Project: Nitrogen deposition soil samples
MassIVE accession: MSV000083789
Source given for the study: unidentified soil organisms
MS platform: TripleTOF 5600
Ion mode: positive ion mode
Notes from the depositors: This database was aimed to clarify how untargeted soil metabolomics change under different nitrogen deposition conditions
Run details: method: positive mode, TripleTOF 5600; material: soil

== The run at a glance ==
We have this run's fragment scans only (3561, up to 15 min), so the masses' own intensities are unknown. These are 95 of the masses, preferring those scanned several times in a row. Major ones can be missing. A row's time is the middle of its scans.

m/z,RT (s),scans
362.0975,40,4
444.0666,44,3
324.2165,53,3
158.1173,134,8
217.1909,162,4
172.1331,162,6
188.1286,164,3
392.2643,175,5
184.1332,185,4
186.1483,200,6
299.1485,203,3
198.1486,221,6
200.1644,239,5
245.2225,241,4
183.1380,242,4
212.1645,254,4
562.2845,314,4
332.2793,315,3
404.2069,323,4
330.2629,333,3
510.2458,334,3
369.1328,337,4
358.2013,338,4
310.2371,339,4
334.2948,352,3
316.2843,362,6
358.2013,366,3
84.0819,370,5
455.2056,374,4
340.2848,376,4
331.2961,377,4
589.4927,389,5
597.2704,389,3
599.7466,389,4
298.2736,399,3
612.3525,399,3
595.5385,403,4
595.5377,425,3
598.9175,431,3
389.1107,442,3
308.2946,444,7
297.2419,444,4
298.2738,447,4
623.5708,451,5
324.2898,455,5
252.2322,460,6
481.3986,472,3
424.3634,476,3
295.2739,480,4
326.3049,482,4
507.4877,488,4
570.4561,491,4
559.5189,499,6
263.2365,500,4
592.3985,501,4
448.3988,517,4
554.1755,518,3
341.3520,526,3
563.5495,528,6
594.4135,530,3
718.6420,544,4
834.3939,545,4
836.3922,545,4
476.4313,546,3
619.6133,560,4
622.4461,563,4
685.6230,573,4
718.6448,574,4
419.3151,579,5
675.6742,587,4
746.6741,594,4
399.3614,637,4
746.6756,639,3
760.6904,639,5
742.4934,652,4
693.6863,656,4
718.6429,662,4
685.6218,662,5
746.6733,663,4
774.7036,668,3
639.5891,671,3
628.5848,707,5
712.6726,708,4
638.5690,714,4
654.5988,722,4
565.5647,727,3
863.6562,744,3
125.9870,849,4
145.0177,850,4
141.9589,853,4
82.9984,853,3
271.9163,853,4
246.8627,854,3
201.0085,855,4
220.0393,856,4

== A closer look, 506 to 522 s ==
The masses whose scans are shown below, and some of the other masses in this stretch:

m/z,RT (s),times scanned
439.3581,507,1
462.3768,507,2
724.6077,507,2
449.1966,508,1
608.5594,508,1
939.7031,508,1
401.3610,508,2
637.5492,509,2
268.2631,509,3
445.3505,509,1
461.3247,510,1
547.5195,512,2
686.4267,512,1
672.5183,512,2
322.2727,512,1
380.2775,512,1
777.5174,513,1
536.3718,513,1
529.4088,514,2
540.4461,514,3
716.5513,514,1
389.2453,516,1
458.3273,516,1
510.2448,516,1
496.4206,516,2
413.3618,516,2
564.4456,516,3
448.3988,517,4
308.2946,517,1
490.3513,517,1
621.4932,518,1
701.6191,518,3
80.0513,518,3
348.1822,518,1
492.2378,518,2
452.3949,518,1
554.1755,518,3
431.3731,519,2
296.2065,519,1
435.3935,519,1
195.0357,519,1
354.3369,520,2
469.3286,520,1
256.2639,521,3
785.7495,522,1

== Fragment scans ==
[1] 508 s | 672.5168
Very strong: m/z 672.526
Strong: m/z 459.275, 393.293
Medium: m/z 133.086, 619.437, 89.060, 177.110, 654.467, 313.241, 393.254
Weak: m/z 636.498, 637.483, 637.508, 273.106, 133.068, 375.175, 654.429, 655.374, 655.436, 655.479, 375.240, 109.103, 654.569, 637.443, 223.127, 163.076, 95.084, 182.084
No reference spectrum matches. No confident formula. Mass differences fit H2O + NH3 to 637.483, 2 H2O to 636.498. Small ions: 109.103 C8H13+, 89.060 C4H9O2+.

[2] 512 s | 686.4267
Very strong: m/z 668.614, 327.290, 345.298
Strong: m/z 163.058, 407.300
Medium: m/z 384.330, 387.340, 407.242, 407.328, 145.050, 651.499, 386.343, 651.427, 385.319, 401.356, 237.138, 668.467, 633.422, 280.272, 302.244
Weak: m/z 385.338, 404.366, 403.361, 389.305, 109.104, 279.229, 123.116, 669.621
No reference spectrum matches. No confident formula.

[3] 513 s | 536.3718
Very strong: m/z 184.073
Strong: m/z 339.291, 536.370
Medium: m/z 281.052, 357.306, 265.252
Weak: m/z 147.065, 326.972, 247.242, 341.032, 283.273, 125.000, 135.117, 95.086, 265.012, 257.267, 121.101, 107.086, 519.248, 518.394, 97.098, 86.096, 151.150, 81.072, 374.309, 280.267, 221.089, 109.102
[M+H]+ of LPC 19:1, C27H54NO7P (rule-based lipid annotation).
Annotated peaks: 95.086 = C7H11+ | 125.000 = C2H6O4P+ | 135.117 = C10H15+ | 147.065 = C6H11O4+ | 184.073 = C5H15NO4P+ | 247.242 = C18H31+ | 265.252 = C18H33O+ | 339.291 = C21H39O3+ | 536.370 = C27H55NO7P+ precursor

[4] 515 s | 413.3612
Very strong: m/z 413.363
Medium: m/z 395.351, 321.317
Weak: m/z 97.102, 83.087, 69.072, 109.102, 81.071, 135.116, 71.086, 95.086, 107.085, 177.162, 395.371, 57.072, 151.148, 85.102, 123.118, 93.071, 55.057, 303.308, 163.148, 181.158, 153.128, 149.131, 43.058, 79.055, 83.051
Composition C25H49O4+; not identified further.
Annotated peaks: 71.086 = C5H11+ | 79.055 = C6H7+ | 81.071 = C6H9+ | 83.051 = C5H7O+ | 83.087 = C6H11+ | 85.102 = C6H13+ | 93.071 = C7H9+ | 95.086 = C7H11+ | 97.102 = C7H13+ | 107.085 = C8H11+ | 109.102 = C8H13+ | 123.118 = C9H15+ | 135.116 = C10H15+ | 149.131 = C11H17+ | 151.148 = C11H19+ | 153.128 = C10H17O+ | 163.148 = C12H19+ | 181.158 = C12H21O+ | 321.317 = C22H41O+ loss of C3H8O3 | 395.351 = C25H47O3+ loss of H2O | 413.363 = C25H49O4+ precursor

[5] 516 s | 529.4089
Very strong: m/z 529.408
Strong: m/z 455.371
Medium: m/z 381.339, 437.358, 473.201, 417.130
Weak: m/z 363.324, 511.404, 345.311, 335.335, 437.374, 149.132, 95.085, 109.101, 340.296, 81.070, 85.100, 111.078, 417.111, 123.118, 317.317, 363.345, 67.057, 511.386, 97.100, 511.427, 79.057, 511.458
C30H57O7+; most likely C30H56O7 as [M+H]+. No structure assigned.
Annotated peaks: 81.070 = C6H9+ | 85.100 = C6H13+ | 95.085 = C7H11+ | 97.100 = C7H13+ | 109.101 = C8H13+ | 123.118 = C9H15+ | 149.132 = C11H17+ | 317.317 = C23H41+ | 363.324 = C24H43O2+ | 381.339 = C24H45O3+ | 437.358 = C27H49O4+ loss of C3H8O3 | 455.371 = C27H51O5+ loss of C3H6O2 | 511.404 = C30H55O6+ loss of H2O | 529.408 = C30H57O7+ precursor

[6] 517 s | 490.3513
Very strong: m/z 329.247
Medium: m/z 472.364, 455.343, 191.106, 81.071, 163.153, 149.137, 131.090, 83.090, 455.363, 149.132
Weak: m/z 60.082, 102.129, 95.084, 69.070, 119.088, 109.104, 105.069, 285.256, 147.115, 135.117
Composition C24H53KNO6+; not identified further. Another ion of the same compound would help confirm this.

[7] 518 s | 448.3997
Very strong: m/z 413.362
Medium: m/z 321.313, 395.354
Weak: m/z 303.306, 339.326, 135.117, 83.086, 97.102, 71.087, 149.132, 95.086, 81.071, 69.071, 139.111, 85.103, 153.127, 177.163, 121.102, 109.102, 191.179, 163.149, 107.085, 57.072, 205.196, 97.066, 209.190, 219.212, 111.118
Tentatively the lipid MG 22:0;O (C25H50O5, [M+NH4]+).
Annotated peaks: 83.086 = C6H11+ | 97.102 = C7H13+ | 135.117 = C10H15+ | 303.306 = C22H39+ | 321.313 = C22H41O+ | 339.326 = C22H43O2+ | 395.354 = C25H47O3+ loss of 2 H2O + NH3 | 413.362 = C25H49O4+ loss of H2O + NH3

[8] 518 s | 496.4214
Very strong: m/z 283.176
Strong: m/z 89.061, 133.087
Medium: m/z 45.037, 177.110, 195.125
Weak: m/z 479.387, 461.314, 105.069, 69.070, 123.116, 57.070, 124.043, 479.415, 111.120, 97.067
C26H58NO7+; most likely C26H54O7 as [M+NH4]+. No structure assigned.
Annotated peaks: 105.069 = C8H9+ | 283.176 = C12H27O7+

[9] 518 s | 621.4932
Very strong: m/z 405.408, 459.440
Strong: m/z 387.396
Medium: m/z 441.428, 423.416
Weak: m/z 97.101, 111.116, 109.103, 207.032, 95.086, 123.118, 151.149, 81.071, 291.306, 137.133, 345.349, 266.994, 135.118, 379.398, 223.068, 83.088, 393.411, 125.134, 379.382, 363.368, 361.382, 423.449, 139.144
Composition C34H69O9+; not identified further.

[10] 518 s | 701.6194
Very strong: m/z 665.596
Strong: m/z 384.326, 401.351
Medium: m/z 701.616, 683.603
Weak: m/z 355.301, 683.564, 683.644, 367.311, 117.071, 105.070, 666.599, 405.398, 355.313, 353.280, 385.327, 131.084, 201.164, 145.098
[M+H]+ of C44H80N2O4; a weak lead is CCCCCCC(O)CCCCCCCCCCC(=O)NCc1cccc(CNC(=O)CCCCCCCCCCC(O)CCCCCC)c1 or something close to it. Class: Fatty Acyls.
Annotated peaks: 355.301 = C25H39O+ | 384.326 = C26H42NO+ | 401.351 = C26H45N2O+ | 665.596 = C44H77N2O2+ loss of 2 H2O | 683.603 = C44H79N2O3+ loss of H2O | 701.616 = C44H81N2O4+ precursor

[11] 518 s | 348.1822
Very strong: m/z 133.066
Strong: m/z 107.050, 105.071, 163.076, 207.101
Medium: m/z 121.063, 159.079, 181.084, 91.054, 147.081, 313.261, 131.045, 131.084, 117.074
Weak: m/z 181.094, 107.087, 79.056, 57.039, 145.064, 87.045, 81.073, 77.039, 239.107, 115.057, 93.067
C19H26NO5+; most likely C19H22O5 as [M+NH4]+. No structure assigned.
Candidates for C19H22O5 [M+NH4]+, with the chance of each: OCC(O)COc1ccc(Cc2ccc(OCC3CO3)cc2)cc1 0.14 | OCC(O)COc1ccccc1Cc1ccccc1OCC1CO1 0.06 | OCC(O)COc1ccccc1Cc1ccc(OCC2CO2)cc1 0.05 | none of these 0.75
Annotated peaks: 77.039 = C6H5+ | 87.045 = C4H7O2+ | 91.054 = C7H7+ | 105.071 = C8H9+ | 107.050 = C7H7O+ | 107.087 = C8H11+ | 133.066 = C9H9O+ | 145.064 = C10H9O+ | 147.081 = C10H11O+ | 159.079 = C11H11O+ | 163.076 = C10H11O2+ | 207.101 = C12H15O3+

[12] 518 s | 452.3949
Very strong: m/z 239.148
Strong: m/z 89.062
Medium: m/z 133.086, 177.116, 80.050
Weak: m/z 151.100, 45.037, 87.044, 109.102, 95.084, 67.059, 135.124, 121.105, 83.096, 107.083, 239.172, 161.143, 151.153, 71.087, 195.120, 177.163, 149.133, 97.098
[M+NH4]+ of C24H50O6; probably CCCCCCCCCCCCCCOCCOCCOCCOCCOCCO or a near isomer. Class: Organooxygen compounds.
Annotated peaks: 239.148 = C10H23O6+

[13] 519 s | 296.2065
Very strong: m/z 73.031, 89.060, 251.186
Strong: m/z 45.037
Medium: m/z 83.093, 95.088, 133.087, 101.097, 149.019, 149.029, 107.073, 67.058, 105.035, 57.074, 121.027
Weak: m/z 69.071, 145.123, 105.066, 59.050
C13H30NO6+; most likely C13H26O6 as [M+NH4]+. No structure assigned. Much of the strong signal is not assigned to this ion.

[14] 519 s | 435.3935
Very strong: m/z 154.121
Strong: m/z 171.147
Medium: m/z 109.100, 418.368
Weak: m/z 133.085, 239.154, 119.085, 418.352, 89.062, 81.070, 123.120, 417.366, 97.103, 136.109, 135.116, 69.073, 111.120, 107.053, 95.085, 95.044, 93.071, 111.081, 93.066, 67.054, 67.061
Composition C27H51N2O2+; not identified further.
Annotated peaks: 109.100 = C8H13+ | 119.085 = C9H11+ | 154.121 = C9H16NO+ | 171.147 = C9H19N2O+ | 418.368 = C27H48NO2+ loss of NH3

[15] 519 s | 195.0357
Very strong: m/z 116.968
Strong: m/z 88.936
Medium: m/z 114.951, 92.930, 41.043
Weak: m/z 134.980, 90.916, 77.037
Reads as inorganic or metal-containing ion.

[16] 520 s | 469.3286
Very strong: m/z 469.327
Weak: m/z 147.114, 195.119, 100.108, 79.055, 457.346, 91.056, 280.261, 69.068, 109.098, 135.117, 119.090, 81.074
Appears at about the same time as scan 7, and together they fit one molecule, C25H50O5, as [M+NH4]+ there and [M+K]+ here. The ion is then C25H50KO5+.

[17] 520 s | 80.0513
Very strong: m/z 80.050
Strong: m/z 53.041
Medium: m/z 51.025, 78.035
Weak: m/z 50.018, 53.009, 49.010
Composition C5H6N+; not identified further.

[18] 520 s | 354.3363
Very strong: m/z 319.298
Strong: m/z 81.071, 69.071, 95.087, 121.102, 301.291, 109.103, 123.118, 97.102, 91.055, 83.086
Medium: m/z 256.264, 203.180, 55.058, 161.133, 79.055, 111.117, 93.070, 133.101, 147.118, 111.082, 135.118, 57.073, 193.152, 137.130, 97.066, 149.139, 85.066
C22H44NO2+; most likely C22H43NO2 as [M+H]+. No structure assigned.
Annotated peaks: 69.071 = C5H9+ | 79.055 = C6H7+ | 81.071 = C6H9+ | 83.086 = C6H11+ | 85.066 = C5H9O+ | 91.055 = C7H7+ | 93.070 = C7H9+ | 95.087 = C7H11+ | 97.066 = C6H9O+ | 97.102 = C7H13+ | 111.117 = C8H15+ | 121.102 = C9H13+ | 123.118 = C9H15+ | 133.101 = C10H13+ | 135.118 = C10H15+ | 147.118 = C11H15+ | 161.133 = C12H17+ | 256.264 = C16H34NO+ loss of C6H10O | 301.291 = C22H37+ loss of 2 H2O + NH3 | 319.298 = C22H39O+ loss of H2O + NH3

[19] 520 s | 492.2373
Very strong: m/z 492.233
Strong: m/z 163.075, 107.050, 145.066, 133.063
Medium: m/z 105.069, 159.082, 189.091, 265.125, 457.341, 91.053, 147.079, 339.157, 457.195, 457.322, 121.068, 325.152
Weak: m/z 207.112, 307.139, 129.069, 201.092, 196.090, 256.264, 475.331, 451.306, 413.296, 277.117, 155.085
Best ion formula, uncertain: C29H34NO6+.
Annotated peaks: 91.053 = C7H7+ | 105.069 = C8H9+ | 107.050 = C7H7O+ | 129.069 = C10H9+ | 145.066 = C10H9O+ | 147.079 = C10H11O+ | 155.085 = C12H11+ | 163.075 = C10H11O2+ | 189.091 = C12H13O2+ | 201.092 = C13H13O2+ | 339.157 = C21H23O4+ | 492.233 = C29H34NO6+ precursor

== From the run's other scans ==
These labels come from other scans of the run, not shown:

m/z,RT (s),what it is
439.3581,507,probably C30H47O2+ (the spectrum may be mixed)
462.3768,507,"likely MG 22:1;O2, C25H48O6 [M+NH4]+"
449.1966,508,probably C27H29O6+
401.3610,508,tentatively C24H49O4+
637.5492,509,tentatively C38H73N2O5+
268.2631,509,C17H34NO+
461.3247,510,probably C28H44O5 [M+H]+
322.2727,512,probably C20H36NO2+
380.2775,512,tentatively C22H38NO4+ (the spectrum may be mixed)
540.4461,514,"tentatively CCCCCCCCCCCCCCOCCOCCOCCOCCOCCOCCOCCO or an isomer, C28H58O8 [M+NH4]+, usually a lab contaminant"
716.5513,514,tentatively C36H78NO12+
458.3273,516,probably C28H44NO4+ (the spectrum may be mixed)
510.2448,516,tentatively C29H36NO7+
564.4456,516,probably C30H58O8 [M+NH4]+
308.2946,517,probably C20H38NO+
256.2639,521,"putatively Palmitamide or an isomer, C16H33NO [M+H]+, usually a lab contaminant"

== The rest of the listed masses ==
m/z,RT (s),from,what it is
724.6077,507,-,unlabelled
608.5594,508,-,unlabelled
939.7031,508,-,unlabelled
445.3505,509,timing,probably [M+H]+ of the molecule that gives 462.3768 (likely MG 22:1;O2)
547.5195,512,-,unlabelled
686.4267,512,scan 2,unlabelled
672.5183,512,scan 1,unlabelled
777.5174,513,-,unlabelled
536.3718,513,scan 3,"LPC 19:1, C27H54NO7P [M+H]+"
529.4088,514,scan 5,probably C30H56O7 [M+H]+
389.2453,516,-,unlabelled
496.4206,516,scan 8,probably C26H54O7 [M+NH4]+
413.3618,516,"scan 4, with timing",probably [M+H-H2O]+ of the molecule that gives 448.3988 (tentatively MG 22:0;O)
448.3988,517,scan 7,"tentatively MG 22:0;O, C25H50O5 [M+NH4]+"
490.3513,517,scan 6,probably C24H53KNO6+
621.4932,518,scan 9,probably C34H69O9+
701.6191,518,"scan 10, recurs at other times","tentatively CCCCCCC(O)CCCCCCCCCCC(=O)NCc1cccc(CNC(=O)CCCCCCCCCCC(O)CCCCCC)c1 or an isomer, C44H80N2O4 [M+H]+, usually a lab contaminant (perhaps background, or a peak's tail)"
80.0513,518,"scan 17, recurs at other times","probably C5H6N+ (perhaps background, or a peak's tail)"
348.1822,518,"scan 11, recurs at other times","probably C19H22O5 [M+NH4]+ (perhaps background, or a peak's tail)"
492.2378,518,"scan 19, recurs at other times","tentatively C29H34NO6+ (perhaps background, or a peak's tail)"
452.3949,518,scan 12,"likely CCCCCCCCCCCCCCOCCOCCOCCOCCOCCO or an isomer, C24H50O6 [M+NH4]+, usually a lab contaminant"
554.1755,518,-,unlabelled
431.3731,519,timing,probably [M+H]+ of the molecule that gives 448.3988 (tentatively MG 22:0;O)
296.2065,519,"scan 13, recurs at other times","probably C13H26O6 [M+NH4]+ (the spectrum may be mixed) (perhaps background, or a peak's tail)"
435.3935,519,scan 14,C27H51N2O2+
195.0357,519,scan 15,probably an inorganic or metal-containing ion
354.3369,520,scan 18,probably C22H43NO2 [M+H]+
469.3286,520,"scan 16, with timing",probably [M+K]+ of the molecule that gives 448.3988 (tentatively MG 22:0;O)
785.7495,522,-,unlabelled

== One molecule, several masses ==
- At 507 s, 2 masses probably come from one molecule, likely MG 22:1;O2 (C25H48O6): 462.3768 [M+NH4]+ and 445.3505 [M+H]+.
- At 517 s, 4 masses probably come from one molecule, tentatively MG 22:0;O (C25H50O5): 448.3988 [M+NH4]+, 431.3731 [M+H]+, 469.3286 [M+K]+ and 413.3618 [M+H-H2O]+.